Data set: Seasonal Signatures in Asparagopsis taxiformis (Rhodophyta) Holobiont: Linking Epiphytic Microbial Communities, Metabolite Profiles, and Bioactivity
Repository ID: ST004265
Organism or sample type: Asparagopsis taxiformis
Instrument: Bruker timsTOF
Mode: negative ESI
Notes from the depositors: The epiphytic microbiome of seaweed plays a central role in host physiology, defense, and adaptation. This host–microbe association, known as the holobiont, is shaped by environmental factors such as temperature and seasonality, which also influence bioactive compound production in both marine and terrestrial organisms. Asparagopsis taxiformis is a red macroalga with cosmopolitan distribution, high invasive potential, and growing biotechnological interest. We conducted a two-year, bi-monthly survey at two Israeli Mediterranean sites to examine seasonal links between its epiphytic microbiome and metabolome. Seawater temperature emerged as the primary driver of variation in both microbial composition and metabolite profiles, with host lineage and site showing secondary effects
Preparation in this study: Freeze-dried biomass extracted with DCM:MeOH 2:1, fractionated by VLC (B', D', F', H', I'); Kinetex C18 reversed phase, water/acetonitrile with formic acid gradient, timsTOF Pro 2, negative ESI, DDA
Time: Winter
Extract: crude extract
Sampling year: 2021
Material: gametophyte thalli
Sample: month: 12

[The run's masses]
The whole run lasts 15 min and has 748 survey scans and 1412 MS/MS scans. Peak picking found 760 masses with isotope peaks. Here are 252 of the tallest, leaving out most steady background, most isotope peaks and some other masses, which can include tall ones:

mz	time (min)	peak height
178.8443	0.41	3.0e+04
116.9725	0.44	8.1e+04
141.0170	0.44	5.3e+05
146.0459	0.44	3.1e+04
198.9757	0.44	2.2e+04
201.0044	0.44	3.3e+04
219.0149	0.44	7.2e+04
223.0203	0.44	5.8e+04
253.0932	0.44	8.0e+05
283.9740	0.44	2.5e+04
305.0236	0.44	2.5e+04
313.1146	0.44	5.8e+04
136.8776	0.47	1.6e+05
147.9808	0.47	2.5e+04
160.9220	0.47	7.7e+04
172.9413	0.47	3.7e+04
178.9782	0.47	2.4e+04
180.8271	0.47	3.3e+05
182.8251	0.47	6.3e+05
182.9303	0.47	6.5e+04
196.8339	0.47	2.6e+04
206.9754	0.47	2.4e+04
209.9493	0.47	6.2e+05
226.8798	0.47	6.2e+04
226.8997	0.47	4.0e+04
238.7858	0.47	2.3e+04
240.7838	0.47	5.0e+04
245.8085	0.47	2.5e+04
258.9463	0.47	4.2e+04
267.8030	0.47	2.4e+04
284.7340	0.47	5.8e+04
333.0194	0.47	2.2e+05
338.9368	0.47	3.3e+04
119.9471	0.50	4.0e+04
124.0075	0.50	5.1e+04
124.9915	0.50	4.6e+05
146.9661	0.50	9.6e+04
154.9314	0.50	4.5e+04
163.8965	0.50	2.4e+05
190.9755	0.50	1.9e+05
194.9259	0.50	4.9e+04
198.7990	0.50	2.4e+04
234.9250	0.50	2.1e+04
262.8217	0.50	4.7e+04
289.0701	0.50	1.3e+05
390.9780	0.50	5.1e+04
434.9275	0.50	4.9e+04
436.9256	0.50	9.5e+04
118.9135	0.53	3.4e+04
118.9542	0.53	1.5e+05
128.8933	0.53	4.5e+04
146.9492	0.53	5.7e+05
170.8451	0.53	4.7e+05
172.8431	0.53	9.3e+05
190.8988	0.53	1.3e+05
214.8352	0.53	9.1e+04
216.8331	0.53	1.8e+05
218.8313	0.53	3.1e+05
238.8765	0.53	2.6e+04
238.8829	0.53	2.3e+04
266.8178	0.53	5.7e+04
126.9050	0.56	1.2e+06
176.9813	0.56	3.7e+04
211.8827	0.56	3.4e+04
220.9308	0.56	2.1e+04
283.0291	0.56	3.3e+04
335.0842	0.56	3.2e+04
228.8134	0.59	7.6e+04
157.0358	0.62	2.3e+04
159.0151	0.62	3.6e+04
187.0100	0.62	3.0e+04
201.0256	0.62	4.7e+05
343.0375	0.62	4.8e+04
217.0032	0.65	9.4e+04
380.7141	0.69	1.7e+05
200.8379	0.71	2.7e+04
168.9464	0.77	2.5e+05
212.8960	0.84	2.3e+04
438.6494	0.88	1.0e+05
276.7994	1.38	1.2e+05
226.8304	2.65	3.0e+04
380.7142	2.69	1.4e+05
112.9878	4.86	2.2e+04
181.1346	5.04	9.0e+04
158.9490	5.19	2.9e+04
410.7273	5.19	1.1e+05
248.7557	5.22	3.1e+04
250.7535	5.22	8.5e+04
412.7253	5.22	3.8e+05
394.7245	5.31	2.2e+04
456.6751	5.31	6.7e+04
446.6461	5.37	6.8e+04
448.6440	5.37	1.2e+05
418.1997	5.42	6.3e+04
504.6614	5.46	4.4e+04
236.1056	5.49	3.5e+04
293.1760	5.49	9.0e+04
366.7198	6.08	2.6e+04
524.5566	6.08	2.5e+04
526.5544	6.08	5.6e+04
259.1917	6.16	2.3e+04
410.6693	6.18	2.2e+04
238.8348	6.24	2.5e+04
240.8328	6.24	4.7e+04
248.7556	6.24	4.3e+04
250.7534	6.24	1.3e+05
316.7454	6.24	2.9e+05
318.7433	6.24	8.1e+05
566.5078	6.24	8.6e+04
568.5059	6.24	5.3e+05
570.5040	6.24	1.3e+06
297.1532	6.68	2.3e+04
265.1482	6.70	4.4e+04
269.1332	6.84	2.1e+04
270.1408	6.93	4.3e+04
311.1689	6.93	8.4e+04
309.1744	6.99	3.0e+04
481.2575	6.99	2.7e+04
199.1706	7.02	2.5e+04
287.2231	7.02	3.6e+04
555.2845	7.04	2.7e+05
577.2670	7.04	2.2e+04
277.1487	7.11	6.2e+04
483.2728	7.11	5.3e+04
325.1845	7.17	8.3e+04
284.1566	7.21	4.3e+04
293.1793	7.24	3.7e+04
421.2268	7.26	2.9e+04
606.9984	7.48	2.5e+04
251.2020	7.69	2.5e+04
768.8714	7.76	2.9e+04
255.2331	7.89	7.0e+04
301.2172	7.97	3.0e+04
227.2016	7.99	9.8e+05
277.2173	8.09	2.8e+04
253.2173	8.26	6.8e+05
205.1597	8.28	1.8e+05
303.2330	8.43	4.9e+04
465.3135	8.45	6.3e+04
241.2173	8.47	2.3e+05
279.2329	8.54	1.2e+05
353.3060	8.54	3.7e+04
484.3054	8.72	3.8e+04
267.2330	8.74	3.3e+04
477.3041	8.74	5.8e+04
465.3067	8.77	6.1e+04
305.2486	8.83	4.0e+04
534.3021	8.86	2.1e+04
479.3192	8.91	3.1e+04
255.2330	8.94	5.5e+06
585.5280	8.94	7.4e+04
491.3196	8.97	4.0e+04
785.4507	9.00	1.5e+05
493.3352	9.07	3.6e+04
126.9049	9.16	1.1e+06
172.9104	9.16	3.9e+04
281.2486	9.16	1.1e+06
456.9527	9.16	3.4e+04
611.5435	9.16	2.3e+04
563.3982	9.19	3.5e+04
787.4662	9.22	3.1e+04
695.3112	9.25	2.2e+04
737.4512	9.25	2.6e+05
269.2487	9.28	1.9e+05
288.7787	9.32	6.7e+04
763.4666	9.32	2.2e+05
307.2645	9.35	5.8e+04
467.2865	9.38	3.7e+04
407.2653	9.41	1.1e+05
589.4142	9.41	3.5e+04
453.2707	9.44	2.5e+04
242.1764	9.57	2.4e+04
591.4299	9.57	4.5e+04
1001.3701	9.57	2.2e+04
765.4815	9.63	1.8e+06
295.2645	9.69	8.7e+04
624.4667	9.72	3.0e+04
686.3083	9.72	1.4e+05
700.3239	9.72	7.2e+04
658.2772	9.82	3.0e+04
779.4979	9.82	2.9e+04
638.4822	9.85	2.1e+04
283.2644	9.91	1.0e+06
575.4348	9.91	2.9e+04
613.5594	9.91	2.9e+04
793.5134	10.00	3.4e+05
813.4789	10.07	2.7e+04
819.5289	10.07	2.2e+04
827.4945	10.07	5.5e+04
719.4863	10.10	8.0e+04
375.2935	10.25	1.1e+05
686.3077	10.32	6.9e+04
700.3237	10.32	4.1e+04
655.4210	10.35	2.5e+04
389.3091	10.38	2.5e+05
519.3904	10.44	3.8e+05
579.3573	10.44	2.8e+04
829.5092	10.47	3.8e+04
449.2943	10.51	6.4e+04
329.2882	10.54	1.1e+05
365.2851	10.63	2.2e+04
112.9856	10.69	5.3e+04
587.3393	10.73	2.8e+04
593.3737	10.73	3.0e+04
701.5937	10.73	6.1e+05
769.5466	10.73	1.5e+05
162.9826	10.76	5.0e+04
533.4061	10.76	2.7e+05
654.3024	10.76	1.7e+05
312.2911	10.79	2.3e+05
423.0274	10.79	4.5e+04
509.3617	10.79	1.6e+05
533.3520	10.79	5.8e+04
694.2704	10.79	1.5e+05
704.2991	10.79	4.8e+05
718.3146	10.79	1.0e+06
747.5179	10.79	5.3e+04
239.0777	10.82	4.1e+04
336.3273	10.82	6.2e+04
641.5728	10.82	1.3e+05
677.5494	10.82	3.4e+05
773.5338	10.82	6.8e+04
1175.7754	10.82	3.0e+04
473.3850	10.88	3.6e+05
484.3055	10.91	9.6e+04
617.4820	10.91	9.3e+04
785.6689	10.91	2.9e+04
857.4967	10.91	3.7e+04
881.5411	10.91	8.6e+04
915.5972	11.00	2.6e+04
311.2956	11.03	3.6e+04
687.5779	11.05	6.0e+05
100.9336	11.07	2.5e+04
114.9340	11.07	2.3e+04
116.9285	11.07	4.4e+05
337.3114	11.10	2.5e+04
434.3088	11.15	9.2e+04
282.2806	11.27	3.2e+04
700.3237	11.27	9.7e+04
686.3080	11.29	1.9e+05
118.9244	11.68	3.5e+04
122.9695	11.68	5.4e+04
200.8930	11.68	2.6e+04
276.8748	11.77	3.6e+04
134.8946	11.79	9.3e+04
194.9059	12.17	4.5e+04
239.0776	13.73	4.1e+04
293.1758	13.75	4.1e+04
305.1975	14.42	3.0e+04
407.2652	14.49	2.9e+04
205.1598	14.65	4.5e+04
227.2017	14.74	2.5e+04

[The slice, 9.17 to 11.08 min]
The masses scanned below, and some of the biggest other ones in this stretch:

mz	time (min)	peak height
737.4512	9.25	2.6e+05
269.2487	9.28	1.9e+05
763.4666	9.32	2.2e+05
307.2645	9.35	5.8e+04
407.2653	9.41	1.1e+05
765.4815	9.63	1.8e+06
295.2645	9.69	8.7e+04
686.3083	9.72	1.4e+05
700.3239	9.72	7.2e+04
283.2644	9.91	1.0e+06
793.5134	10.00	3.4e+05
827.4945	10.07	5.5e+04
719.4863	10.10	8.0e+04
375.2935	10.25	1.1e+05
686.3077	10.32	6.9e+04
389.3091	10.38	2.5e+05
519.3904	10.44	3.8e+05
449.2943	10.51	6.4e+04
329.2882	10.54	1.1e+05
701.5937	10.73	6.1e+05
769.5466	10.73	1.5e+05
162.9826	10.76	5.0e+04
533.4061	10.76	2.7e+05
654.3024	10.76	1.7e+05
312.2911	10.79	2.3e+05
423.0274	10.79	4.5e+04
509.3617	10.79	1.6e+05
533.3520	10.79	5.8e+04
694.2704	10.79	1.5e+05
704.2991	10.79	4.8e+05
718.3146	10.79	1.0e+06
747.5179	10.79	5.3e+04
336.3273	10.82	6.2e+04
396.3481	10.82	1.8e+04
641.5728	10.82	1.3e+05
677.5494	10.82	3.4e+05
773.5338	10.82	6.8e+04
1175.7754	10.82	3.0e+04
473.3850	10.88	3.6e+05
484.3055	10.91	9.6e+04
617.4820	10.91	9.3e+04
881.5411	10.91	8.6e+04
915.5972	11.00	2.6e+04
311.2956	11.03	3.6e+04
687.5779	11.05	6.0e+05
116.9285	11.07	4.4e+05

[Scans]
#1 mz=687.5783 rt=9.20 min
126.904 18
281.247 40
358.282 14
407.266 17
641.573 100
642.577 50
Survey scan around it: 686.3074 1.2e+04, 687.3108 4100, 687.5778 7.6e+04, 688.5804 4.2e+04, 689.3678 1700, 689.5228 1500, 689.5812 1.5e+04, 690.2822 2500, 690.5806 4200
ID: Likely inorganic or metal-containing ion. Estimated probability 0.80.

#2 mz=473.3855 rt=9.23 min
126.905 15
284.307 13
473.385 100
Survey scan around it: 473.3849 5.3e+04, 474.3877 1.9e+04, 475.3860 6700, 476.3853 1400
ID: Best ion formula, uncertain: C27H53O6-. Another ion of the same compound would help confirm this.

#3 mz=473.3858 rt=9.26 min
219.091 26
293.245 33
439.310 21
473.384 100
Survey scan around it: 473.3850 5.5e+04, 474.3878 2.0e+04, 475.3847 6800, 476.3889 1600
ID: Best ion formula, uncertain: C27H53O6-. Another ion of the same compound would help confirm this.

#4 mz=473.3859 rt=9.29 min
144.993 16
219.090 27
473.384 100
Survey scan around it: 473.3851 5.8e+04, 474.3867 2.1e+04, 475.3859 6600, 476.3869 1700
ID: Best ion formula, uncertain: C27H53O6-. Another ion of the same compound would help confirm this.

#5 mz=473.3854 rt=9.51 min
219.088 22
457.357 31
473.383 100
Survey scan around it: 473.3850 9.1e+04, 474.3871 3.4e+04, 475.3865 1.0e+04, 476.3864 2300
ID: Best ion formula, uncertain: C27H53O6-. Another ion of the same compound would help confirm this.

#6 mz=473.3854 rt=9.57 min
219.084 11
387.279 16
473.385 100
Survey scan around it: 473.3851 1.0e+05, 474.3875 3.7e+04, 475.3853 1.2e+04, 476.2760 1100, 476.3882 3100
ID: Best ion formula, uncertain: C27H53O6-. Another ion of the same compound would help confirm this.

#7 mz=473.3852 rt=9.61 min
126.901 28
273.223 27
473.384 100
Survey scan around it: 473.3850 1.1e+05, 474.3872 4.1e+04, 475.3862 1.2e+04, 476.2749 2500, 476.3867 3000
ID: Best ion formula, uncertain: C27H53O6-. Another ion of the same compound would help confirm this.

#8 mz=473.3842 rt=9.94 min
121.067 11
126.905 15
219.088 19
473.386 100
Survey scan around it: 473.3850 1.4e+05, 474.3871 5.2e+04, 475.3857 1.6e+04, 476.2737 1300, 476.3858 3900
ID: Best ion formula, uncertain: C27H53O6-. Another ion of the same compound would help confirm this. Estimated probability 0.57.
Peak formulas, by exact mass:
- m/z 473.386 C27H53O6- (precursor)
- m/z 219.088 C9H15O6-
- m/z 121.067 C8H9O-

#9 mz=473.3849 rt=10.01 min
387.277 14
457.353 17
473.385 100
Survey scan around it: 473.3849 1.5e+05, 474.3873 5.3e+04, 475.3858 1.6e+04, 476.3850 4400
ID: Best ion formula, uncertain: C27H53O6-. Another ion of the same compound would help confirm this. Estimated probability 0.73.
Peak formulas, by exact mass:
- m/z 473.385 C27H53O6- (precursor)
- m/z 457.353 C26H49O6- (CH4 lost)
- m/z 387.277 C21H39O6- (C6H14 lost)

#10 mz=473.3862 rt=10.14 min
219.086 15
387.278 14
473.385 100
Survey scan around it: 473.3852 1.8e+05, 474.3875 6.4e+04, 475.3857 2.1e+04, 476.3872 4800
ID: Best ion formula, uncertain: C27H53O6-. Another ion of the same compound would help confirm this.

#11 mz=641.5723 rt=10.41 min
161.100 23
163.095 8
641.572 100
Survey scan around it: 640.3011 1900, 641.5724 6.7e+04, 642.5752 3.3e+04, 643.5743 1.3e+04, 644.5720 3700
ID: Best ion formula, uncertain: C39H77O6-. A better scan would help confirm this.

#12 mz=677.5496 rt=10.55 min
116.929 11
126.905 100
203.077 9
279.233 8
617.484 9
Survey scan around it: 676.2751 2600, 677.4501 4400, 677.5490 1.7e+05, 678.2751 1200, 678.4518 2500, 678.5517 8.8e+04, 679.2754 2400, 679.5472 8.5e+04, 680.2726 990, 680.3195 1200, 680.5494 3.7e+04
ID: Likely inorganic or metal-containing ion. Estimated probability 0.80.

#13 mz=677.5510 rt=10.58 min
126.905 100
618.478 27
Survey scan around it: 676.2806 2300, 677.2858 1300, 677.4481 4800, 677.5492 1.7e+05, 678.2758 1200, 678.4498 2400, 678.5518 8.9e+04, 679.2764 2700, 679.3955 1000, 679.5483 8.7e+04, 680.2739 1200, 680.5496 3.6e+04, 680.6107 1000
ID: Likely inorganic or metal-containing ion. A better scan would help confirm this. Estimated probability 0.78.

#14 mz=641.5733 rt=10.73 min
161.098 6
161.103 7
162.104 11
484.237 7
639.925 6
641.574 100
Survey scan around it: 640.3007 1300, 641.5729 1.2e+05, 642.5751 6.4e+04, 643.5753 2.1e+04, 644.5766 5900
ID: Best ion formula, uncertain: C39H77O6-. A better scan would help confirm this.

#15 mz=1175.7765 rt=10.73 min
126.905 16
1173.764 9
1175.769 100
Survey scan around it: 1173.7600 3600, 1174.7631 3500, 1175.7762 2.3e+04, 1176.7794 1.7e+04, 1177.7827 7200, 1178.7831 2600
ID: Best ion formula, uncertain: C66H112O15P-. A better scan would help confirm this.

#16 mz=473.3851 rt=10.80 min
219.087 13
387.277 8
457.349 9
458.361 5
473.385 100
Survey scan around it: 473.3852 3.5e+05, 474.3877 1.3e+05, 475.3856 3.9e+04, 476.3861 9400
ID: Composition C27H53O6-; not identified further. A better scan would help confirm this. Estimated probability 0.92.
Peak formulas, by exact mass:
- m/z 473.385 C27H53O6- (precursor)
- m/z 387.277 C21H39O6- (C6H14 lost)
- m/z 219.087 C9H15O6-

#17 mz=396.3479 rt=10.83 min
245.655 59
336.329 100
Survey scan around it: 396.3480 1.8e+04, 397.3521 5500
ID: Best ion formula, uncertain: C24H46NO3-. A better scan would help confirm this.

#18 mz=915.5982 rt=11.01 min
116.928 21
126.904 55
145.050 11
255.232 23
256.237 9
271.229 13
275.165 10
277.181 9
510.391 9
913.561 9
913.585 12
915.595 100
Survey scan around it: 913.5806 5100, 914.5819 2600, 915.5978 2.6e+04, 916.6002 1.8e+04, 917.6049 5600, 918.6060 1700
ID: Best ion formula, uncertain: C56H83O10-. A better scan would help confirm this.

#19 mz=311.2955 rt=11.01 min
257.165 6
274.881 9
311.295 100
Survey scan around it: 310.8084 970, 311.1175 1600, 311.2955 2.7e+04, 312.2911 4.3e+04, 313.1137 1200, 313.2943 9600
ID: Composition C20H39O2-; not identified further. A better scan would help confirm this.

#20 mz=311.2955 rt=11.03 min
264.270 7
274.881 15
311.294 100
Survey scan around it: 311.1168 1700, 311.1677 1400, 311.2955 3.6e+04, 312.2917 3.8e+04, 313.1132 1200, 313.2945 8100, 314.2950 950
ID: Best ion formula, uncertain: C20H39O2-.

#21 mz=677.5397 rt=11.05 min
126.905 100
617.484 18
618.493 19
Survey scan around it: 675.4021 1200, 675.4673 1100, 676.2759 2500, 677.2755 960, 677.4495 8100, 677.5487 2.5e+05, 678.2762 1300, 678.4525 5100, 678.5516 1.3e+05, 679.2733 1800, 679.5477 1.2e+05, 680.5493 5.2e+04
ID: Best ion formula, uncertain: C41H73O7-. A better scan would help confirm this. Much of the strong signal is not assigned to this ion.

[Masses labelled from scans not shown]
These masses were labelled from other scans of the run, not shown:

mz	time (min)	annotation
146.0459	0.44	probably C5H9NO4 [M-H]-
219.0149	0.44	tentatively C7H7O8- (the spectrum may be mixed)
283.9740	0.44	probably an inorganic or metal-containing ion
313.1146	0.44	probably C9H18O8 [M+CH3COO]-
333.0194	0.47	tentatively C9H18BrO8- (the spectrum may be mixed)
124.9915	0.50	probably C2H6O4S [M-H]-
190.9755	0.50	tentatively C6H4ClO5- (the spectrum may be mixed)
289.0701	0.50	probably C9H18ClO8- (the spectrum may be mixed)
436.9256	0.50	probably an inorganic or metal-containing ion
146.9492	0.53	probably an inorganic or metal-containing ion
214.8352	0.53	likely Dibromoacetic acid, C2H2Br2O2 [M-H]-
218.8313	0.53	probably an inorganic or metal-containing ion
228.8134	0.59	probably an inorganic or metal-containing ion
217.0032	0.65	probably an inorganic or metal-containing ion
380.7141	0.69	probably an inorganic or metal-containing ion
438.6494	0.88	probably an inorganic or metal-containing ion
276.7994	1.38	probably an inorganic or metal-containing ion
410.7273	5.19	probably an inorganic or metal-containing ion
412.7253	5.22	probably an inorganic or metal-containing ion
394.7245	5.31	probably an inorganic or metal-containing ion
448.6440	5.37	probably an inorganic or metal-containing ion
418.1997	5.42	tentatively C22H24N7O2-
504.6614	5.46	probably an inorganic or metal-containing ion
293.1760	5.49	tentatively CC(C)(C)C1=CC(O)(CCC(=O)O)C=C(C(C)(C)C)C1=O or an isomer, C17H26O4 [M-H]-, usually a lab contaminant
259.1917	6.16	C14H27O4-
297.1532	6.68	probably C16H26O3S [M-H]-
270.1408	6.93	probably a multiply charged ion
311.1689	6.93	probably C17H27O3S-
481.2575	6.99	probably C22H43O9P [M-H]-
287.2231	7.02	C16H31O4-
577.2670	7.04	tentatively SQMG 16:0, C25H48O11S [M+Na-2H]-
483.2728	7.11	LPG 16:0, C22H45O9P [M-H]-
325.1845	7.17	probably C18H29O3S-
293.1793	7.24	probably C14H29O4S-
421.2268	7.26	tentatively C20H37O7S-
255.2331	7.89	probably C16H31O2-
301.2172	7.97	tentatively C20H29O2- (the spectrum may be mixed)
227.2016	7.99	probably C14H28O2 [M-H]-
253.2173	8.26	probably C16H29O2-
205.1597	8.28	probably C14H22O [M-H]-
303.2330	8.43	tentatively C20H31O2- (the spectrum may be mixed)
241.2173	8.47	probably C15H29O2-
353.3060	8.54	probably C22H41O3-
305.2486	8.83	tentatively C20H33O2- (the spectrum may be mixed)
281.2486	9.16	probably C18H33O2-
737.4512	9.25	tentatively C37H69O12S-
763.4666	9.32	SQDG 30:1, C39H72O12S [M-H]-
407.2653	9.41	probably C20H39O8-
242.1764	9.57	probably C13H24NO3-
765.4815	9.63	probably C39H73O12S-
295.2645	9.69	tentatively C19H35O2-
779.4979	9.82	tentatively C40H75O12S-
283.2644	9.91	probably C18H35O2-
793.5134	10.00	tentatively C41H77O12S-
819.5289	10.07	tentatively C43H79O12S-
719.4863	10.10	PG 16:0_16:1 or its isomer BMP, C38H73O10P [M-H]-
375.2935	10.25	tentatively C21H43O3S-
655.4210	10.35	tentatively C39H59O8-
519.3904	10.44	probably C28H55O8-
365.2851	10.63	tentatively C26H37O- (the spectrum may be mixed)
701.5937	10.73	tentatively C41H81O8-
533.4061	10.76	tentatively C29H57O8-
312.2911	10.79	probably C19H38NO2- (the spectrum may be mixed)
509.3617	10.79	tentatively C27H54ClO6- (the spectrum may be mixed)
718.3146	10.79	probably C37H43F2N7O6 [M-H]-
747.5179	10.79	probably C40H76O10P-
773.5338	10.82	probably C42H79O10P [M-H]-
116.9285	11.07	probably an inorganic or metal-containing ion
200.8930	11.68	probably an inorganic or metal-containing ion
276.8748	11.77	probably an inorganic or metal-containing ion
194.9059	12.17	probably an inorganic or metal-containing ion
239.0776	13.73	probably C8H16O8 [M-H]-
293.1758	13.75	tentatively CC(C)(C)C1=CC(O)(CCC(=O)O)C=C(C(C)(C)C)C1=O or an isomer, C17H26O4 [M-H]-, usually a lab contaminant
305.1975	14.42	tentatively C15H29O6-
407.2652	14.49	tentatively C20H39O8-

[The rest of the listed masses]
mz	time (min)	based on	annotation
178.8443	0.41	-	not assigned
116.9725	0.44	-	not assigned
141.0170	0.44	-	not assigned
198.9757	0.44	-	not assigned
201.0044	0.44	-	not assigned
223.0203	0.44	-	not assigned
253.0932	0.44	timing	probably [M-H]- of the molecule that gives 313.1146 (C9H18O8)
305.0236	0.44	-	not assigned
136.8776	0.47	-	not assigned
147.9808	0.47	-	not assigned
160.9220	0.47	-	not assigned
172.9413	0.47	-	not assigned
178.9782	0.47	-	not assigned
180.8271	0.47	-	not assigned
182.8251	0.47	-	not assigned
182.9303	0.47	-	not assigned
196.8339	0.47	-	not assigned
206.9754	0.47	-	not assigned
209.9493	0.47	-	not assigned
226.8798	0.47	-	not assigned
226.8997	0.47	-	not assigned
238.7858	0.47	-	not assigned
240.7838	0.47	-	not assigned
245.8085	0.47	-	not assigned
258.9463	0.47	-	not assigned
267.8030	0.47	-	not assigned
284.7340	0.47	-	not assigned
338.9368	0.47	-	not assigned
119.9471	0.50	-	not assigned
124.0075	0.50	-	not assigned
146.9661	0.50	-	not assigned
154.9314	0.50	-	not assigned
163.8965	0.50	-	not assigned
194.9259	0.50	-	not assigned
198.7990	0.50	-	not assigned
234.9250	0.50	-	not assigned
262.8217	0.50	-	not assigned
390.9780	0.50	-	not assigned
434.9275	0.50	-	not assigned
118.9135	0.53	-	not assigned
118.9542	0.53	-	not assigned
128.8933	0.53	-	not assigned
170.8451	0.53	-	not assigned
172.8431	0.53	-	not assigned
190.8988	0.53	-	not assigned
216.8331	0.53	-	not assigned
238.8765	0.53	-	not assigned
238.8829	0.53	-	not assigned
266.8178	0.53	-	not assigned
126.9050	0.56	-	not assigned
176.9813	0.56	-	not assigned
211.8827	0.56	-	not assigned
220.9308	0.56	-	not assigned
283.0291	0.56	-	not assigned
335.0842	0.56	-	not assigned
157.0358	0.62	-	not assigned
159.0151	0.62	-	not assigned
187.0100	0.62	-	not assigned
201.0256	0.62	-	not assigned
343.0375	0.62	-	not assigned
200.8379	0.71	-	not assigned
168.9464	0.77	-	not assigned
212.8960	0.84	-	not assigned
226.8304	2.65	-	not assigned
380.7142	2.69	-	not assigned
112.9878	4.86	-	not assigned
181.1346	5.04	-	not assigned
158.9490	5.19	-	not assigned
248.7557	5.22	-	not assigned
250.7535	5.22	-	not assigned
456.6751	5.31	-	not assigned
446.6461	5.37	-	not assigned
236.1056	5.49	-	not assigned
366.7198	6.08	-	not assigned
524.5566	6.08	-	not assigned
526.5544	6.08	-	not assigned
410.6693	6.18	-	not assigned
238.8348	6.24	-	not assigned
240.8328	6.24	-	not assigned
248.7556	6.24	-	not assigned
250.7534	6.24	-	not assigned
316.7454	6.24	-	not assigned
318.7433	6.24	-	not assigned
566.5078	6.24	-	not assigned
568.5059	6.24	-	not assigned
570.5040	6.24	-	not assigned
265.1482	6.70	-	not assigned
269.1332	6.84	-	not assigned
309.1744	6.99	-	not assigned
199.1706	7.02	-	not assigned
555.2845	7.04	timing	probably [M-H]- of the molecule that gives 577.2670 (tentatively SQMG 16:0)
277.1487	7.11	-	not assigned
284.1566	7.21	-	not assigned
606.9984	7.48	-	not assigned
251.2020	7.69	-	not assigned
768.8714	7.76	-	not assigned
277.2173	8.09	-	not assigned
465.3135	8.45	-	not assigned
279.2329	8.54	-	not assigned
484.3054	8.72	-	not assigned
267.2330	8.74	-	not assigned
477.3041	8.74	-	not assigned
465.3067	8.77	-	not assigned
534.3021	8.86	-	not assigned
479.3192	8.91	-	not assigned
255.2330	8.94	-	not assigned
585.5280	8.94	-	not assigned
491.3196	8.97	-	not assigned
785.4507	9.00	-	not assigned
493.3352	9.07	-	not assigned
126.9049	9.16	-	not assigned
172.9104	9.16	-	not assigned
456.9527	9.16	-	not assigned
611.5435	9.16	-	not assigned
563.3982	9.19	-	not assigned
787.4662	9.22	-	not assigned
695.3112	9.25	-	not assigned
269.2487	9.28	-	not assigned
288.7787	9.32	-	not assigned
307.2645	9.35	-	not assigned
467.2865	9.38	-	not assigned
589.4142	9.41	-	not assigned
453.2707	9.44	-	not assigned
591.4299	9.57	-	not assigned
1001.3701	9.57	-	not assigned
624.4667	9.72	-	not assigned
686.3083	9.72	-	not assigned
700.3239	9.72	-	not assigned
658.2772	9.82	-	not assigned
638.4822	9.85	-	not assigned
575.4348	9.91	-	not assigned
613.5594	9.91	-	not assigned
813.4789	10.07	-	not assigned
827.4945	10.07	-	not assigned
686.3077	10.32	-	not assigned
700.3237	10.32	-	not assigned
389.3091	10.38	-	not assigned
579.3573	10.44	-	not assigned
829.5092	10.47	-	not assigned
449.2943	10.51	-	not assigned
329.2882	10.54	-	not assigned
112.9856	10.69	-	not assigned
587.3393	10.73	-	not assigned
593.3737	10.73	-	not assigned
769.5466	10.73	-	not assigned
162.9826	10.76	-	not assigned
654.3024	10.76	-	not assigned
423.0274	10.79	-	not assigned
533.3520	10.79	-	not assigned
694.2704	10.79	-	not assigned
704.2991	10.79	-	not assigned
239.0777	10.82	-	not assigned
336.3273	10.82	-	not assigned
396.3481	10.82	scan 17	tentatively C24H46NO3-
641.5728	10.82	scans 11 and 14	tentatively C39H77O6-
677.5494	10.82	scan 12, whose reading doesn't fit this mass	not assigned
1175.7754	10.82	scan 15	tentatively C66H112O15P-
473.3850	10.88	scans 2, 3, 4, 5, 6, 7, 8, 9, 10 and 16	tentatively C27H53O6-
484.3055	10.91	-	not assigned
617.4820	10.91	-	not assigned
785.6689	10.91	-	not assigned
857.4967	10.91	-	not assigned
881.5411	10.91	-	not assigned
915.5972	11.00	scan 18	tentatively C56H83O10-
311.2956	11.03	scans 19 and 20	probably C20H39O2-
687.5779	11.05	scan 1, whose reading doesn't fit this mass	not assigned
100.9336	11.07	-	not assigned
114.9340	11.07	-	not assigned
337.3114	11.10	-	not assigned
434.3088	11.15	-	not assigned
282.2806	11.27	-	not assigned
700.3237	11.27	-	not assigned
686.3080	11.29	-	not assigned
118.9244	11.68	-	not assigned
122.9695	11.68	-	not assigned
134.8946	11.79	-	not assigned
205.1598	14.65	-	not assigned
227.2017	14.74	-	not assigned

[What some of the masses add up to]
- At 0.44 min, 2 masses probably come from one molecule, C9H18O8: 313.1146 [M+CH3COO]- and 253.0932 [M-H]-.
- At 7.04 min, 2 masses probably come from one molecule, tentatively SQMG 16:0 (C25H48O11S): 577.2670 [M+Na-2H]- and 555.2845 [M-H]-.